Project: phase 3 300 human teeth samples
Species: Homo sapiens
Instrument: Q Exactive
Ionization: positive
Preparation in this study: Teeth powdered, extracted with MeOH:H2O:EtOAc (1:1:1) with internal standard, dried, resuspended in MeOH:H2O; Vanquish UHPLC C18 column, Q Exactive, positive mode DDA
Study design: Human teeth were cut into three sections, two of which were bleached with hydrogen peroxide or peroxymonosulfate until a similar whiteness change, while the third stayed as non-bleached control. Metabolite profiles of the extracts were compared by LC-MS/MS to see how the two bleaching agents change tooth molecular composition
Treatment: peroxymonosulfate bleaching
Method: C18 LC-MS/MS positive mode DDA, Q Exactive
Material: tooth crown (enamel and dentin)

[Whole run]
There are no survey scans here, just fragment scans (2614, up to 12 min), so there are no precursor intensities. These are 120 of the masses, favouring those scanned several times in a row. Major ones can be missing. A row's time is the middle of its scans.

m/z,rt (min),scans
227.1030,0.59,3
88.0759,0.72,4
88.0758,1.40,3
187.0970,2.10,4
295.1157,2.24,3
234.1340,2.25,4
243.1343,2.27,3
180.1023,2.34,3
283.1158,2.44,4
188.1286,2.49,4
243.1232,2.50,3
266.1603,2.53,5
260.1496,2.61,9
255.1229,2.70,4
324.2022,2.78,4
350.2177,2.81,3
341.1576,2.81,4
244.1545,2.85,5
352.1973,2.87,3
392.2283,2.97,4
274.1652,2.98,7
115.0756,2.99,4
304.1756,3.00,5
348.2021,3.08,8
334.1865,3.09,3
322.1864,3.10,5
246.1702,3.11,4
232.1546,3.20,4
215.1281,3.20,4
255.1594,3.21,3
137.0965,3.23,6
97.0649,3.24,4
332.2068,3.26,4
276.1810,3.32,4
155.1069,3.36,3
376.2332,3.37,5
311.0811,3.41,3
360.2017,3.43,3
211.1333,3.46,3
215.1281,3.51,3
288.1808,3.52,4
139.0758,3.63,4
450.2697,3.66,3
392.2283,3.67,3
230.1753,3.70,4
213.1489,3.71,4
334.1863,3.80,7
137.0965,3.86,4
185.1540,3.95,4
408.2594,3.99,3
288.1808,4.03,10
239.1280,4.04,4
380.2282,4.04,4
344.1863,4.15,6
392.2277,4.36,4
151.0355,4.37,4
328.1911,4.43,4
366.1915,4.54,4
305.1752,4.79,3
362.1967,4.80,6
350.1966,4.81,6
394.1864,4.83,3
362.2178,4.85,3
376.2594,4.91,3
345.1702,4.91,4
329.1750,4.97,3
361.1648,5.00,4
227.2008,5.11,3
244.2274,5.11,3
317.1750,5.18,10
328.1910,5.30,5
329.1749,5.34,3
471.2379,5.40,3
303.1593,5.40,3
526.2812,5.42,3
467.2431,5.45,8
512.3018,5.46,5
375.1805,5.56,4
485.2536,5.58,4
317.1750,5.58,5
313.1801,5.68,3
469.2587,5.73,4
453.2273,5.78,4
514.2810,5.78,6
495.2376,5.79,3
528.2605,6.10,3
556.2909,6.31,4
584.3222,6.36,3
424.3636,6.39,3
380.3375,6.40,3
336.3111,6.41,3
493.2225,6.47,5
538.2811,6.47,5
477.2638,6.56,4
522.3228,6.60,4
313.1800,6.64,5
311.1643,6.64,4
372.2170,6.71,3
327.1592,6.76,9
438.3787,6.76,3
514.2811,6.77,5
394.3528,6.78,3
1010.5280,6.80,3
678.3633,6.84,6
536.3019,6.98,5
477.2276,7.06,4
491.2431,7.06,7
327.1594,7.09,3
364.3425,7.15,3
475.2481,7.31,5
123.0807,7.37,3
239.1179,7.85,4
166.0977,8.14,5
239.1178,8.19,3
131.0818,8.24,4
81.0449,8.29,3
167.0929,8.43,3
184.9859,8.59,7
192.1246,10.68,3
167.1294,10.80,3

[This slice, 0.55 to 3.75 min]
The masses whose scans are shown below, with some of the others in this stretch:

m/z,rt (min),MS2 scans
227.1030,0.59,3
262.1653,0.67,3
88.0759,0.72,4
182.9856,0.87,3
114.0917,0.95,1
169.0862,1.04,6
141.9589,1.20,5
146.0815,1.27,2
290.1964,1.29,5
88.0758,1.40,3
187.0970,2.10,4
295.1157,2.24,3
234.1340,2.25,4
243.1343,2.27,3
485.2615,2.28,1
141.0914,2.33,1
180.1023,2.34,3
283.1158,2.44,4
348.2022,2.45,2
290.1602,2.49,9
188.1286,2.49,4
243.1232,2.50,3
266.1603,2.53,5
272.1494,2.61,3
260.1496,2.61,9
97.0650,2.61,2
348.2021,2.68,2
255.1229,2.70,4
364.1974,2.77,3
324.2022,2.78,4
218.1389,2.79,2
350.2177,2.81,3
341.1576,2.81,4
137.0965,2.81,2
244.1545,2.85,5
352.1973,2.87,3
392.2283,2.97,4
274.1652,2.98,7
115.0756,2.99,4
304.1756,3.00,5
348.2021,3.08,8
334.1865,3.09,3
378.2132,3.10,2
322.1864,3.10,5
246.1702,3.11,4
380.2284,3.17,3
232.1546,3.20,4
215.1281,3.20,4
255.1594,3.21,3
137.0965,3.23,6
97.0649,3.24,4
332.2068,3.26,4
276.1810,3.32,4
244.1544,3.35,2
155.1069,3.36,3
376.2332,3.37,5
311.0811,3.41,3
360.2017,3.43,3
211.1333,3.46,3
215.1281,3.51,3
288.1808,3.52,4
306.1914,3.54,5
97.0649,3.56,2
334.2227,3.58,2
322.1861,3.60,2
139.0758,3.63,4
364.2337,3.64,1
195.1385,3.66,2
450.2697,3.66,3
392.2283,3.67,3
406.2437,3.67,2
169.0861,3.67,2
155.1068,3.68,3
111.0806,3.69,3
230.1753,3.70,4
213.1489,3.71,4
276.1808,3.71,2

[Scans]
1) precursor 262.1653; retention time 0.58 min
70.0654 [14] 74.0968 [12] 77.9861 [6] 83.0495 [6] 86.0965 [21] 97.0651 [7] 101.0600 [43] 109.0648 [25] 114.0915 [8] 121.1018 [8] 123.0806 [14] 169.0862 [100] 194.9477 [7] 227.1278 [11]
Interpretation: Ion formula probably C12H24NO5+. (p = 0.86).
Peak formulas, by exact mass: 83.0495: C5H7O+ (loss of C7H17NO4); 97.0651: C6H9O+ (loss of C6H15NO4); 101.0600: C5H9O2+ (loss of C7H15NO3); 109.0648: C7H9O+; 121.1018: C9H13+; 169.0862: C9H13O3+; 227.1278: C12H19O4+ (loss of H2O + NH3)

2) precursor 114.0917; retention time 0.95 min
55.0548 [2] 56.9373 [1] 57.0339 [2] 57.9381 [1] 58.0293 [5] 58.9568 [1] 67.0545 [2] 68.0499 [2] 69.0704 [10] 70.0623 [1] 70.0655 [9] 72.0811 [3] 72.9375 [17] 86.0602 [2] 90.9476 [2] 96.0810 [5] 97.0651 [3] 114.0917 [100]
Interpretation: C6H12NO+; most likely C6H11NO as [M+H]+. No structure assigned. (p = 0.78).
Peak formulas, by exact mass: 55.0548: C4H7+ (loss of C2H5NO); 57.0339: C3H5O+ (loss of C3H7N); 58.0293: C2H4NO+ (loss of C4H8); 67.0545: C5H7+ (loss of CH5NO); 68.0499: C4H6N+ (loss of C2H6O); 69.0704: C5H9+ (loss of CH3NO); 70.0655: C4H8N+ (loss of C2H4O); 72.0811: C4H10N+ (loss of C2H2O); 86.0602: C4H8NO+ (loss of C2H4); 96.0810: C6H10N+ (loss of H2O); 97.0651: C6H9O+ (loss of NH3); 114.0917: C6H12NO+ precursor

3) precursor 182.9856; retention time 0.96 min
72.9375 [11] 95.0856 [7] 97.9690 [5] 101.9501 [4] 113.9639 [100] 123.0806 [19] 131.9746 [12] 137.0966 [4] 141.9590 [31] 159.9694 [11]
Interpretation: Likely inorganic or metal-containing ion. (p = 0.80)

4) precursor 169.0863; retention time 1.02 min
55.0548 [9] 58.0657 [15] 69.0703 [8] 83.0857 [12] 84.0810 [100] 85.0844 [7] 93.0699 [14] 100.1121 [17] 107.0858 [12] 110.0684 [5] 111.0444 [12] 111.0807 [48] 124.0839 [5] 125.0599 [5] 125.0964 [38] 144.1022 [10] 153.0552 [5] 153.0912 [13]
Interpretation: Mass differences fit CO2 to 125.0964, C3H2O3 to 83.0857. By mass alone: 153.0552 C8H9O3+, 125.0964 C8H13O+, 111.0807 C7H11O+, 111.0444 C6H7O2+, 107.0858 C8H11+, 93.0699 C7H9+, 83.0857 C6H11+, 69.0703 C5H9+, 58.0657 C3H8N+, 55.0548 C4H7+. Formula: undetermined. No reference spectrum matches.

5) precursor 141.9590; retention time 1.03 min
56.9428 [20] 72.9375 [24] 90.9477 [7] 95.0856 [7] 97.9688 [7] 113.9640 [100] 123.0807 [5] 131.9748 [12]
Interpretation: Probably not a sample metabolite as such: iron adduct ion, FeC3H4NO2+. (p = 0.97)

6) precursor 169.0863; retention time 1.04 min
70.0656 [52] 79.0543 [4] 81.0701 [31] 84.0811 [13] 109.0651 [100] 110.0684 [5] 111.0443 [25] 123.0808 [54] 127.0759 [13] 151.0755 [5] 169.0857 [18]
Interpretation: Mass differences fit C2H2O to 127.0759, C2H4O2 to 109.0651. By mass alone: 127.0759 C7H11O2+, 111.0443 C6H7O2+, 109.0651 C7H9O+, 81.0701 C6H9+. Formula: undetermined. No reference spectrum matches.

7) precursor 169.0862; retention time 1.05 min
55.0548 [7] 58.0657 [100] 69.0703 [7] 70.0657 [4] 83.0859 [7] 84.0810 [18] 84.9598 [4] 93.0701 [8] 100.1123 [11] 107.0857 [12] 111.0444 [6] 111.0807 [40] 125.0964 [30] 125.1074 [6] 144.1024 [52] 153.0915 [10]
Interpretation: Mass differences fit CO2 to 125.0964. By mass alone: 153.0915 C9H13O2+, 125.0964 C8H13O+, 111.0807 C7H11O+, 111.0444 C6H7O2+, 107.0857 C8H11+, 93.0701 C7H9+, 83.0859 C6H11+, 69.0703 C5H9+, 58.0657 C3H8N+, 55.0548 C4H7+. Formula: undetermined. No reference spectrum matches.

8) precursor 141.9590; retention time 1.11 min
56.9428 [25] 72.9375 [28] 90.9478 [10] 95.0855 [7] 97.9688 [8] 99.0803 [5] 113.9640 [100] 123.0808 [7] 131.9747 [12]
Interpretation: Probably not a sample metabolite as such: iron adduct ion, FeC3H4NO2+. (p = 0.97)

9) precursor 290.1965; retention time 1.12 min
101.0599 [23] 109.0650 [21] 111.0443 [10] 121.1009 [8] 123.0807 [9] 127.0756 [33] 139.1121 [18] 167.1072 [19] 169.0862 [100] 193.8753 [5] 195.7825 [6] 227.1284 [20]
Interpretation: Ion formula probably C14H28NO5+. Some main peaks are unassigned, so the spectrum may be mixed.

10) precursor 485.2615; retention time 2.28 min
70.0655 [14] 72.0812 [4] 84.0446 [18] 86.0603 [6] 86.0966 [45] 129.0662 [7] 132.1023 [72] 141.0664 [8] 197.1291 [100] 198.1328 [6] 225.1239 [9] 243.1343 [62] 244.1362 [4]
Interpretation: Ion formula probably C22H37N4O8+. (p = 0.90).
Peak formulas, by exact mass: 70.0655: C4H8N+; 72.0812: C4H10N+; 84.0446: C4H6NO+; 86.0603: C4H8NO+; 86.0966: C5H12N+; 129.0662: C5H9N2O2+; 132.1023: C6H14NO2+; 141.0664: C6H9N2O2+; 197.1291: C10H17N2O2+; 225.1239: C11H17N2O3+; 243.1343: C11H19N2O4+

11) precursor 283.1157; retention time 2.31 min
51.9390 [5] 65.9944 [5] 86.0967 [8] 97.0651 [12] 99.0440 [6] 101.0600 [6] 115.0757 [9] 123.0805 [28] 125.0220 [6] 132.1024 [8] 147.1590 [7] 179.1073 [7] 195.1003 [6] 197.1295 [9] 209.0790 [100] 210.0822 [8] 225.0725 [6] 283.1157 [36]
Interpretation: Tentatively 1,2,3-tripropanoylglycerol, CCC(=O)OCC(COC(=O)CC)OC(=O)CC (C12H20O6, [M+Na]+). (p = 0.56).
Ranked candidates for C12H20O6 [M+Na]+: 1,2,3-tripropanoylglycerol, CCC(=O)OCC(COC(=O)CC)OC(=O)CC (56%); 1,1-di(propanoyloxy)propyl propanoate, CCC(=O)OC(CC)(OC(=O)CC)OC(=O)CC (3%); something else (41%)
Peak formulas, by exact mass: 97.0651: C6H9O+ (loss of C6H11NaO5); 99.0440: C5H7O2+ (loss of C7H13NaO4); 101.0600: C5H9O2+ (loss of C7H11NaO4); 115.0757: C6H11O2+ (loss of C6H9NaO4); 125.0220: C4H6NaO3+ (loss of C8H14O3); 179.1073: C11H15O2+; 195.1003: C9H16NaO3+ (loss of C3H4O3); 209.0790: C9H14NaO4+ (loss of C3H6O2); 283.1157: C12H20NaO6+ precursor

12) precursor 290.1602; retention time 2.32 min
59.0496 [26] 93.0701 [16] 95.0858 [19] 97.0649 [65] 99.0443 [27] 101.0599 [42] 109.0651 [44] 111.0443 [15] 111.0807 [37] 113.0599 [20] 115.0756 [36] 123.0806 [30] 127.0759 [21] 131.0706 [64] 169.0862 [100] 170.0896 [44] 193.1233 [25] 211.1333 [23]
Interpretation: C13H24NO6+; most likely C13H20O6 as [M+NH4]+. No structure assigned. (p = 0.85).
Peak formulas, by exact mass: 59.0496: C3H7O+; 93.0701: C7H9+ (loss of C6H15NO6); 95.0858: C7H11+ (loss of C6H13NO6); 97.0649: C6H9O+ (loss of C7H15NO5); 99.0443: C5H7O2+ (loss of C8H17NO4); 101.0599: C5H9O2+ (loss of C8H15NO4); 109.0651: C7H9O+ (loss of C6H15NO5); 111.0443: C6H7O2+ (loss of C7H17NO4); 111.0807: C7H11O+ (loss of C6H13NO5); 113.0599: C6H9O2+ (loss of C7H15NO4); 115.0756: C6H11O2+ (loss of C7H13NO4); 127.0759: C7H11O2+ (loss of C6H13NO4); 131.0706: C6H11O3+ (loss of C7H13NO3); 169.0862: C9H13O3+ (loss of C4H11NO3); 193.1233: C12H17O2+; 211.1333: C12H19O3+ (loss of CH5NO3)

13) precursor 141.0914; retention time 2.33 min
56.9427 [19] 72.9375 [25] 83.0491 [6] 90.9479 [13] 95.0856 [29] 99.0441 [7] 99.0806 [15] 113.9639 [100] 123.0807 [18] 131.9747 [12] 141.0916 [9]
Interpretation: C8H13O2+; most likely C8H12O2 as [M+H]+. No structure assigned. Some main peaks are unassigned, so the spectrum may be mixed.

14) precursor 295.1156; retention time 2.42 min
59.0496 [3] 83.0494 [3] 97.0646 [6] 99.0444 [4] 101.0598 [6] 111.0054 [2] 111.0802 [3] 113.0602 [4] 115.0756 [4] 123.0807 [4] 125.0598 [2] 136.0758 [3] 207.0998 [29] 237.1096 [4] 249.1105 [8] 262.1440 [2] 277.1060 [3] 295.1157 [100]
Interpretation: Ion formula probably C13H20NaO6+. (p = 0.77).
Peak formulas, by exact mass: 59.0496: C3H7O+; 83.0494: C5H7O+; 97.0646: C6H9O+ (loss of C7H11NaO5); 99.0444: C5H7O2+ (loss of C8H13NaO4); 101.0598: C5H9O2+ (loss of C8H11NaO4); 111.0054: C3H4NaO3+ (loss of C10H16O3); 111.0802: C7H11O+ (loss of C6H9NaO5); 113.0602: C6H9O2+ (loss of C7H11NaO4); 115.0756: C6H11O2+ (loss of C7H9NaO4); 125.0598: C7H9O2+ (loss of C6H11NaO4); 207.0998: C10H16NaO3+ (loss of C3H4O3); 237.1096: C11H18NaO4+ (loss of C2H2O2); 249.1105: C12H18NaO4+ (loss of CH2O2); 277.1060: C13H18NaO5+ (loss of H2O); 295.1157: C13H20NaO6+ precursor

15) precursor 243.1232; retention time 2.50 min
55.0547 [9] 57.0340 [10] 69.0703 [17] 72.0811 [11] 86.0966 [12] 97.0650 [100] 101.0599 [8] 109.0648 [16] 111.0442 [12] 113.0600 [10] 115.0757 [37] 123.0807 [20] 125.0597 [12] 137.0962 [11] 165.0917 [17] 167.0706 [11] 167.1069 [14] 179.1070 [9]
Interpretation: Mass differences fit C6H10O4 to 97.0650. By mass alone: 165.0917 C10H13O2+, 137.0962 C9H13O+, 125.0597 C7H9O2+, 115.0757 C6H11O2+, 113.0600 C6H9O2+, 111.0442 C6H7O2+, 109.0648 C7H9O+, 101.0599 C5H9O2+, 97.0650 C6H9O+, 86.0966 C5H12N+, 72.0811 C4H10N+, 69.0703 C5H9+, 57.0340 C3H5O+, 55.0547 C4H7+. Formula: undetermined. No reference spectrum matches.

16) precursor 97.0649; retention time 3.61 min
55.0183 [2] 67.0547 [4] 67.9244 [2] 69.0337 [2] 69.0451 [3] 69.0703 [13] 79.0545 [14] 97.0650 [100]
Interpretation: The ion is C6H9O+. (p = 1.00). Class: Organooxygen compounds.
Peak formulas, by exact mass: 55.0183: C3H3O+ (loss of C3H6); 67.0547: C5H7+ (loss of CH2O); 69.0337: C4H5O+ (loss of C2H4); 69.0703: C5H9+ (loss of CO); 79.0545: C6H7+ (loss of H2O); 97.0650: C6H9O+ precursor

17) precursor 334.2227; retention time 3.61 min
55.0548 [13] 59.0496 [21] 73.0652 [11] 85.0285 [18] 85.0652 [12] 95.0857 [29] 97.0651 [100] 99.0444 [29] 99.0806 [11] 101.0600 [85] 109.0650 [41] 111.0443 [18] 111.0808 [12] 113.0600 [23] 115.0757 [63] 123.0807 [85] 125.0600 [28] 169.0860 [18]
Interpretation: The ion is C16H32NO6+. (p = 0.98).
Peak formulas, by exact mass: 55.0548: C4H7+; 59.0496: C3H7O+; 73.0652: C4H9O+; 85.0285: C4H5O2+; 85.0652: C5H9O+; 95.0857: C7H11+; 97.0651: C6H9O+; 99.0444: C5H7O2+; 99.0806: C6H11O+; 101.0600: C5H9O2+; 109.0650: C7H9O+; 111.0443: C6H7O2+; 111.0808: C7H11O+; 113.0600: C6H9O2+; 115.0757: C6H11O2+; 125.0600: C7H9O2+; 169.0860: C9H13O3+

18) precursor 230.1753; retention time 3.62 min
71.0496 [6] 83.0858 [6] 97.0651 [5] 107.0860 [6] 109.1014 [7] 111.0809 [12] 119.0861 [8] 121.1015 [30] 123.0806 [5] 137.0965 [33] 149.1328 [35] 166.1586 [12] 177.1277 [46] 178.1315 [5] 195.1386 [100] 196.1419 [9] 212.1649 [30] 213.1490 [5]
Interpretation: The ion is C12H24NO3+. (p = 1.00). Class: Lactones.
Peak formulas, by exact mass: 71.0496: C4H7O+ (loss of C8H17NO2); 83.0858: C6H11+ (loss of C6H13NO3); 97.0651: C6H9O+ (loss of C6H15NO2); 107.0860: C8H11+; 109.1014: C8H13+ (loss of C4H11NO3); 111.0809: C7H11O+ (loss of C5H13NO2); 119.0861: C9H11+; 121.1015: C9H13+; 137.0965: C9H13O+; 149.1328: C11H17+; 166.1586: C11H20N+ (loss of CH2O2 + H2O); 177.1277: C12H17O+ (loss of 2 H2O + NH3); 195.1386: C12H19O2+ (loss of H2O + NH3); 212.1649: C12H22NO2+ (loss of H2O); 213.1490: C12H21O3+ (loss of NH3)

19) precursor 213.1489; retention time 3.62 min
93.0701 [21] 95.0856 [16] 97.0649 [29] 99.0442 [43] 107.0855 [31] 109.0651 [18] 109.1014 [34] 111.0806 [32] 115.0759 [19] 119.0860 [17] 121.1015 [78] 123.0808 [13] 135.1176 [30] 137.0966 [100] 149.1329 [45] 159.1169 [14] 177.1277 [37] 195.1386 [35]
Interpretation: C12H21O3+; most likely C12H20O3 as [M+H]+. No structure assigned. (p = 0.91).
Peak formulas, by exact mass: 93.0701: C7H9+ (loss of C5H12O3); 95.0856: C7H11+ (loss of C5H10O3); 97.0649: C6H9O+ (loss of C6H12O2); 99.0442: C5H7O2+ (loss of C7H14O); 107.0855: C8H11+ (loss of C4H10O3); 109.0651: C7H9O+ (loss of C5H12O2); 109.1014: C8H13+ (loss of C4H8O3); 111.0806: C7H11O+ (loss of C5H10O2); 115.0759: C6H11O2+ (loss of C6H10O); 119.0860: C9H11+; 121.1015: C9H13+ (loss of C3H8O3); 135.1176: C10H15+ (loss of C2H6O3); 137.0966: C9H13O+ (loss of C3H8O2); 149.1329: C11H17+ (loss of CH2O2 + H2O); 159.1169: C12H15+ (loss of 3 H2O); 177.1277: C12H17O+ (loss of 2 H2O); 195.1386: C12H19O2+ (loss of H2O)

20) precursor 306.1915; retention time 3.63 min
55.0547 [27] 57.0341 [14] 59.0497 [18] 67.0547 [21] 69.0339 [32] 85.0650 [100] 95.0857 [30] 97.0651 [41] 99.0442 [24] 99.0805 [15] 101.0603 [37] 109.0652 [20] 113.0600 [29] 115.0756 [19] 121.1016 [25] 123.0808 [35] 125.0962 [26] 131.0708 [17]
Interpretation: The ion is C14H28NO6+. (p = 0.97).
Peak formulas, by exact mass: 55.0547: C4H7+; 57.0341: C3H5O+; 59.0497: C3H7O+; 67.0547: C5H7+; 69.0339: C4H5O+; 85.0650: C5H9O+; 95.0857: C7H11+; 97.0651: C6H9O+; 99.0442: C5H7O2+; 99.0805: C6H11O+; 101.0603: C5H9O2+; 109.0652: C7H9O+; 113.0600: C6H9O2+ (loss of C8H19NO4); 115.0756: C6H11O2+ (loss of C8H17NO4); 121.1016: C9H13+; 125.0962: C8H13O+ (loss of C6H15NO5); 131.0708: C6H11O3+ (loss of C8H17NO3)

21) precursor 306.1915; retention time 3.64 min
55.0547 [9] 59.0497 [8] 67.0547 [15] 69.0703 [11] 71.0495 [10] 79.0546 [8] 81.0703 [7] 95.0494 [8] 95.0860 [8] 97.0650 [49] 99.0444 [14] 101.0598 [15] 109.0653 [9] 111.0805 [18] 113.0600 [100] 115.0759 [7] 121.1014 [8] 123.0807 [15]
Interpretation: C14H28NO6+; most likely C14H24O6 as [M+NH4]+. No structure assigned. (p = 0.96).
Peak formulas, by exact mass: 55.0547: C4H7+; 59.0497: C3H7O+; 67.0547: C5H7+; 69.0703: C5H9+; 71.0495: C4H7O+; 79.0546: C6H7+; 81.0703: C6H9+; 95.0494: C6H7O+; 95.0860: C7H11+; 97.0650: C6H9O+; 99.0444: C5H7O2+; 101.0598: C5H9O2+; 109.0653: C7H9O+; 111.0805: C7H11O+ (loss of C7H17NO5); 113.0600: C6H9O2+ (loss of C8H19NO4); 115.0759: C6H11O2+ (loss of C8H17NO4); 121.1014: C9H13+

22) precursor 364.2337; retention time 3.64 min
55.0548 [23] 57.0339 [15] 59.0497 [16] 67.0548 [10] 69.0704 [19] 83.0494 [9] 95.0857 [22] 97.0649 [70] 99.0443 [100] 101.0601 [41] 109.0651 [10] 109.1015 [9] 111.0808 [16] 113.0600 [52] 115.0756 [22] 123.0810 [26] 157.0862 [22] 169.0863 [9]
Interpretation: C17H34NO7+; most likely C17H30O7 as [M+NH4]+. No structure assigned. (p = 0.95).
Peak formulas, by exact mass: 55.0548: C4H7+; 57.0339: C3H5O+; 59.0497: C3H7O+; 67.0548: C5H7+; 69.0704: C5H9+; 83.0494: C5H7O+; 95.0857: C7H11+; 97.0649: C6H9O+; 99.0443: C5H7O2+; 101.0601: C5H9O2+; 109.0651: C7H9O+; 109.1015: C8H13+; 111.0808: C7H11O+; 113.0600: C6H9O2+; 115.0756: C6H11O2+; 157.0862: C8H13O3+; 169.0863: C9H13O3+

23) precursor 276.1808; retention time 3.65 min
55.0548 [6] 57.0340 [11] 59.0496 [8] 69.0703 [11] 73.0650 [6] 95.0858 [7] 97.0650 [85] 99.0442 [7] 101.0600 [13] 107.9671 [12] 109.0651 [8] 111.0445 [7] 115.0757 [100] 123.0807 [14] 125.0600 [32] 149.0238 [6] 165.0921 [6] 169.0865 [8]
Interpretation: C13H26NO5+; most likely C13H22O5 as [M+NH4]+. No structure assigned. (p = 0.94).
Peak formulas, by exact mass: 55.0548: C4H7+; 57.0340: C3H5O+; 59.0496: C3H7O+; 69.0703: C5H9+; 73.0650: C4H9O+; 95.0858: C7H11+ (loss of C6H15NO5); 97.0650: C6H9O+ (loss of C7H17NO4); 99.0442: C5H7O2+ (loss of C8H19NO3); 101.0600: C5H9O2+ (loss of C8H17NO3); 109.0651: C7H9O+; 111.0445: C6H7O2+; 115.0757: C6H11O2+ (loss of C7H15NO3); 125.0600: C7H9O2+; 165.0921: C10H13O2+

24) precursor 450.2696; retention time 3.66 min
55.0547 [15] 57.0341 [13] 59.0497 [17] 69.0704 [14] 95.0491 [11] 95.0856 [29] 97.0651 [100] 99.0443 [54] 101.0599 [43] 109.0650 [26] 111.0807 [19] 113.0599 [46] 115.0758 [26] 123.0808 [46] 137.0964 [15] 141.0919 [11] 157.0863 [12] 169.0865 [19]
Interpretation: C21H40NO9+; most likely C21H36O9 as [M+NH4]+. No structure assigned. (p = 0.97).
Peak formulas, by exact mass: 55.0547: C4H7+; 57.0341: C3H5O+; 59.0497: C3H7O+; 69.0704: C5H9+; 95.0491: C6H7O+; 95.0856: C7H11+; 97.0651: C6H9O+; 99.0443: C5H7O2+; 101.0599: C5H9O2+; 109.0650: C7H9O+; 111.0807: C7H11O+; 113.0599: C6H9O2+; 115.0758: C6H11O2+; 137.0964: C9H13O+; 141.0919: C8H13O2+; 157.0863: C8H13O3+; 169.0865: C9H13O3+

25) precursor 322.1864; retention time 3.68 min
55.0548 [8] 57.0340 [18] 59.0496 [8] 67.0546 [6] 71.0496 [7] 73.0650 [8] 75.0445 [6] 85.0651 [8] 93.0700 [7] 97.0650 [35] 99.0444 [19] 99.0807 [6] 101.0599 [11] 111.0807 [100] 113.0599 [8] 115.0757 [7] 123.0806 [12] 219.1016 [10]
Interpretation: C14H28NO7+; most likely C14H24O7 as [M+NH4]+. No structure assigned. (p = 0.90).
Peak formulas, by exact mass: 55.0548: C4H7+; 57.0340: C3H5O+; 59.0496: C3H7O+; 67.0546: C5H7+; 71.0496: C4H7O+; 73.0650: C4H9O+; 75.0445: C3H7O2+; 85.0651: C5H9O+; 93.0700: C7H9+; 97.0650: C6H9O+; 99.0444: C5H7O2+; 99.0807: C6H11O+; 101.0599: C5H9O2+; 111.0807: C7H11O+; 113.0599: C6H9O2+; 115.0757: C6H11O2+; 219.1016: C13H15O3+

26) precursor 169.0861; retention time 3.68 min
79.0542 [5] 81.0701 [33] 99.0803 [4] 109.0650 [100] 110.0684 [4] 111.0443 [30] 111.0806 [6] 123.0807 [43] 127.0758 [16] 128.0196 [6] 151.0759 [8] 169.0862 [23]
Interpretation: The ion is C9H13O3+. (p = 1.00).
Peak formulas, by exact mass: 79.0542: C6H7+ (loss of C3H6O3); 81.0701: C6H9+ (loss of C3H4O3); 99.0803: C6H11O+ (loss of C3H2O2); 109.0650: C7H9O+ (loss of C2H4O2); 111.0443: C6H7O2+ (loss of C3H6O); 111.0806: C7H11O+ (loss of C2H2O2); 127.0758: C7H11O2+ (loss of C2H2O); 151.0759: C9H11O2+ (loss of H2O); 169.0862: C9H13O3+ precursor

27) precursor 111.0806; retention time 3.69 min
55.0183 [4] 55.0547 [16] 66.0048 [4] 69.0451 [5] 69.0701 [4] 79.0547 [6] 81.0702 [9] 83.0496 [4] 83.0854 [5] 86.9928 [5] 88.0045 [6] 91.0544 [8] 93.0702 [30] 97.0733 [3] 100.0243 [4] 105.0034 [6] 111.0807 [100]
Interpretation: The ion is C7H11O+. (p = 1.00).
Peak formulas, by exact mass: 55.0183: C3H3O+ (loss of C4H8); 55.0547: C4H7+ (loss of C3H4O); 69.0701: C5H9+ (loss of C2H2O); 79.0547: C6H7+ (loss of CH4O); 81.0702: C6H9+ (loss of CH2O); 83.0496: C5H7O+ (loss of C2H4); 83.0854: C6H11+ (loss of CO); 93.0702: C7H9+ (loss of H2O); 111.0807: C7H11O+ precursor

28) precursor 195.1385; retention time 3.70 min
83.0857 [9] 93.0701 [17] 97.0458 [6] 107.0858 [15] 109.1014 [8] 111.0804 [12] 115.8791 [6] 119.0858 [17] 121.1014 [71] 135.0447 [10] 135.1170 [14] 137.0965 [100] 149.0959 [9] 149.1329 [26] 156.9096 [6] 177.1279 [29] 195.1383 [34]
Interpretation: The ion is C12H19O2+. (p = 1.00).
Peak formulas, by exact mass: 83.0857: C6H11+ (loss of C6H8O2); 93.0701: C7H9+ (loss of C5H10O2); 107.0858: C8H11+ (loss of C4H8O2); 109.1014: C8H13+ (loss of C4H6O2); 111.0804: C7H11O+ (loss of C5H8O); 119.0858: C9H11+ (loss of C3H8O2); 121.1014: C9H13+ (loss of C3H6O2); 135.1170: C10H15+ (loss of C2H4O2); 137.0965: C9H13O+ (loss of C3H6O); 149.0959: C10H13O+ (loss of C2H6O); 149.1329: C11H17+ (loss of CH2O2); 177.1279: C12H17O+ (loss of H2O); 195.1383: C12H19O2+ precursor

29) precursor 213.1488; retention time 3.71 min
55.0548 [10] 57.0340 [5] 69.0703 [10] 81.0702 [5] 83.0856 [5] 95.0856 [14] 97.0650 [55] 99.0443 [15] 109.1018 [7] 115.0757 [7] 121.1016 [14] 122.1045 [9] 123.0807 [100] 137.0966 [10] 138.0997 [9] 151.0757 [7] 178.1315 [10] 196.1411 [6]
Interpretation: The ion is C12H21O3+. (p = 1.00).
Peak formulas, by exact mass: 55.0548: C4H7+ (loss of C8H14O3); 57.0340: C3H5O+ (loss of C9H16O2); 69.0703: C5H9+ (loss of C7H12O3); 81.0702: C6H9+ (loss of C6H12O3); 83.0856: C6H11+ (loss of C6H10O3); 95.0856: C7H11+ (loss of C5H10O3); 97.0650: C6H9O+ (loss of C6H12O2); 99.0443: C5H7O2+ (loss of C7H14O); 109.1018: C8H13+ (loss of C4H8O3); 115.0757: C6H11O2+ (loss of C6H10O); 121.1016: C9H13+ (loss of C3H8O3); 137.0966: C9H13O+ (loss of C3H8O2); 151.0757: C9H11O2+

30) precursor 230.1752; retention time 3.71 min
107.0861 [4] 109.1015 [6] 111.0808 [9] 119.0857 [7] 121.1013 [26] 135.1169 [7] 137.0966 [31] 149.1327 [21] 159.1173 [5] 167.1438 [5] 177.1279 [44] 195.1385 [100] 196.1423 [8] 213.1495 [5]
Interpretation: Comes out with scan 19, and together they fit one molecule, C12H20O3, as [M+H]+ there and [M+NH4]+ here. The ion is then C12H24NO3+.
Peak formulas, by exact mass: 107.0861: C8H11+; 109.1015: C8H13+ (loss of C4H11NO3); 111.0808: C7H11O+ (loss of C5H13NO2); 119.0857: C9H11+; 121.1013: C9H13+; 135.1169: C10H15+; 137.0966: C9H13O+; 149.1327: C11H17+; 159.1173: C12H15+; 167.1438: C11H19O+ (loss of CH5NO2); 177.1279: C12H17O+ (loss of 2 H2O + NH3); 195.1385: C12H19O2+ (loss of H2O + NH3); 213.1495: C12H21O3+ (loss of NH3)

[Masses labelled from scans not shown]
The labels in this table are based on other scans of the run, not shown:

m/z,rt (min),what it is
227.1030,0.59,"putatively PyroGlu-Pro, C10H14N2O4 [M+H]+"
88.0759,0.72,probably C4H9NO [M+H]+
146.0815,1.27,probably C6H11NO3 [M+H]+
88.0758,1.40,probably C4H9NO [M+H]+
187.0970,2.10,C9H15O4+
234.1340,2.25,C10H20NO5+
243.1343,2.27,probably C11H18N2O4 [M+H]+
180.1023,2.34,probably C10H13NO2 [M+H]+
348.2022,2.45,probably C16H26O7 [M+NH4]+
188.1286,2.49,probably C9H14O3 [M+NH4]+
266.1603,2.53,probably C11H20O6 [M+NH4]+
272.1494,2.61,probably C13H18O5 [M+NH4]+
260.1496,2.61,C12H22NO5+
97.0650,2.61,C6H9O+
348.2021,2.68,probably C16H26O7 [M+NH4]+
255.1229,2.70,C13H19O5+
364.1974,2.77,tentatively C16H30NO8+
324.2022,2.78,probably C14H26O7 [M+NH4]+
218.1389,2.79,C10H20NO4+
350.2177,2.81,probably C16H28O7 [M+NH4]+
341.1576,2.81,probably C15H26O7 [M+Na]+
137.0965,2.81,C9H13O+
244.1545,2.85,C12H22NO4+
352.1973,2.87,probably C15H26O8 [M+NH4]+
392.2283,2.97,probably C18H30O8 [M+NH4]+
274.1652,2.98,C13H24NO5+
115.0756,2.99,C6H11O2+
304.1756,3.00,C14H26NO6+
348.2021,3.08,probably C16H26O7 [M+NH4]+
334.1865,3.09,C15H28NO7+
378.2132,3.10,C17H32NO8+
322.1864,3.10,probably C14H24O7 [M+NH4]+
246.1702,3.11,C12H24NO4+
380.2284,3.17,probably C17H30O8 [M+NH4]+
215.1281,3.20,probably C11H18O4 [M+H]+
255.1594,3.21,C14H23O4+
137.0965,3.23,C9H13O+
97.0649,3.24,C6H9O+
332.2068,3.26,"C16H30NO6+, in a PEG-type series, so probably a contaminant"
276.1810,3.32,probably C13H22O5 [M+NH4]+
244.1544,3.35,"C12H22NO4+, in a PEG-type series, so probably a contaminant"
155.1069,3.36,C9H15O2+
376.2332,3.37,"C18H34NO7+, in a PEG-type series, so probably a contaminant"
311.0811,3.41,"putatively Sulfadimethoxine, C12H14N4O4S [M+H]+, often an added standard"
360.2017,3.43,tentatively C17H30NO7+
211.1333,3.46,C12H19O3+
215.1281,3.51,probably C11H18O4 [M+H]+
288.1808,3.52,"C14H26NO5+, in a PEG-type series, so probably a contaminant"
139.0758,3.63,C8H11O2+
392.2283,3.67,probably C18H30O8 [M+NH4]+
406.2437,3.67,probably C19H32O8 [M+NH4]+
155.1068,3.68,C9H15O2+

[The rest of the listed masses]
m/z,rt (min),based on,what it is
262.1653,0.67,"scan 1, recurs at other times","tentatively C12H24NO5+ (perhaps background, or a peak's tail)"
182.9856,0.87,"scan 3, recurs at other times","probably an inorganic or metal-containing ion (perhaps background, or a peak's tail)"
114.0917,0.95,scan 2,probably C6H11NO [M+H]+
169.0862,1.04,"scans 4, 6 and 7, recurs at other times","unlabelled (perhaps background, or a peak's tail)"
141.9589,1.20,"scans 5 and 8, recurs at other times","probably an iron adduct ion (perhaps background, or a peak's tail)"
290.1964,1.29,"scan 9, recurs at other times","tentatively C14H28NO5+ (the spectrum may be mixed) (perhaps background, or a peak's tail)"
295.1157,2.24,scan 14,tentatively C13H20NaO6+
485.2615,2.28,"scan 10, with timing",probably [2M+H]+ of the molecule that gives 243.1343 (C11H18N2O4)
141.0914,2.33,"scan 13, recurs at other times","probably C8H12O2 [M+H]+ (the spectrum may be mixed) (perhaps background, or a peak's tail)"
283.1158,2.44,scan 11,"tentatively 1,2,3-tripropanoylglycerol, C12H20O6 [M+Na]+"
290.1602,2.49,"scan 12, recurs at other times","probably C13H20O6 [M+NH4]+ (perhaps background, or a peak's tail)"
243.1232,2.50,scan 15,unlabelled
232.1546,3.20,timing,probably [M+NH4]+ of the molecule that gives 215.1281 (C11H18O4)
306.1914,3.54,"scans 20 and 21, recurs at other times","probably C14H24O6 [M+NH4]+ (perhaps background, or a peak's tail)"
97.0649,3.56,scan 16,C6H9O+
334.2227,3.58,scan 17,C16H32NO6+
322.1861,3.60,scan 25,probably C14H24O7 [M+NH4]+
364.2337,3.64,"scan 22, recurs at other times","probably C17H30O7 [M+NH4]+ (perhaps background, or a peak's tail)"
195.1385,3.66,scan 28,C12H19O2+
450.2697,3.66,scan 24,probably C21H36O9 [M+NH4]+
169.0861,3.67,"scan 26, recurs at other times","C9H13O3+ (perhaps background, or a peak's tail)"
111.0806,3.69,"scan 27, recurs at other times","C7H11O+ (perhaps background, or a peak's tail)"
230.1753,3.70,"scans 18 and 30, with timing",probably [M+NH4]+ of the molecule that gives 213.1489 (C12H20O3)
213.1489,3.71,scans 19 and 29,probably C12H20O3 [M+H]+
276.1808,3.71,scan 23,probably C13H22O5 [M+NH4]+

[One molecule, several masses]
- At 2.27 min, 2 masses probably come from one molecule, C11H18N2O4: 243.1343 [M+H]+ and 485.2615 [2M+H]+.
- At 3.20 min, 2 masses probably come from one molecule, C11H18O4: 215.1281 [M+H]+ and 232.1546 [M+NH4]+.
- At 3.71 min, 2 masses probably come from one molecule, C12H20O3: 213.1489 [M+H]+ and 230.1753 [M+NH4]+.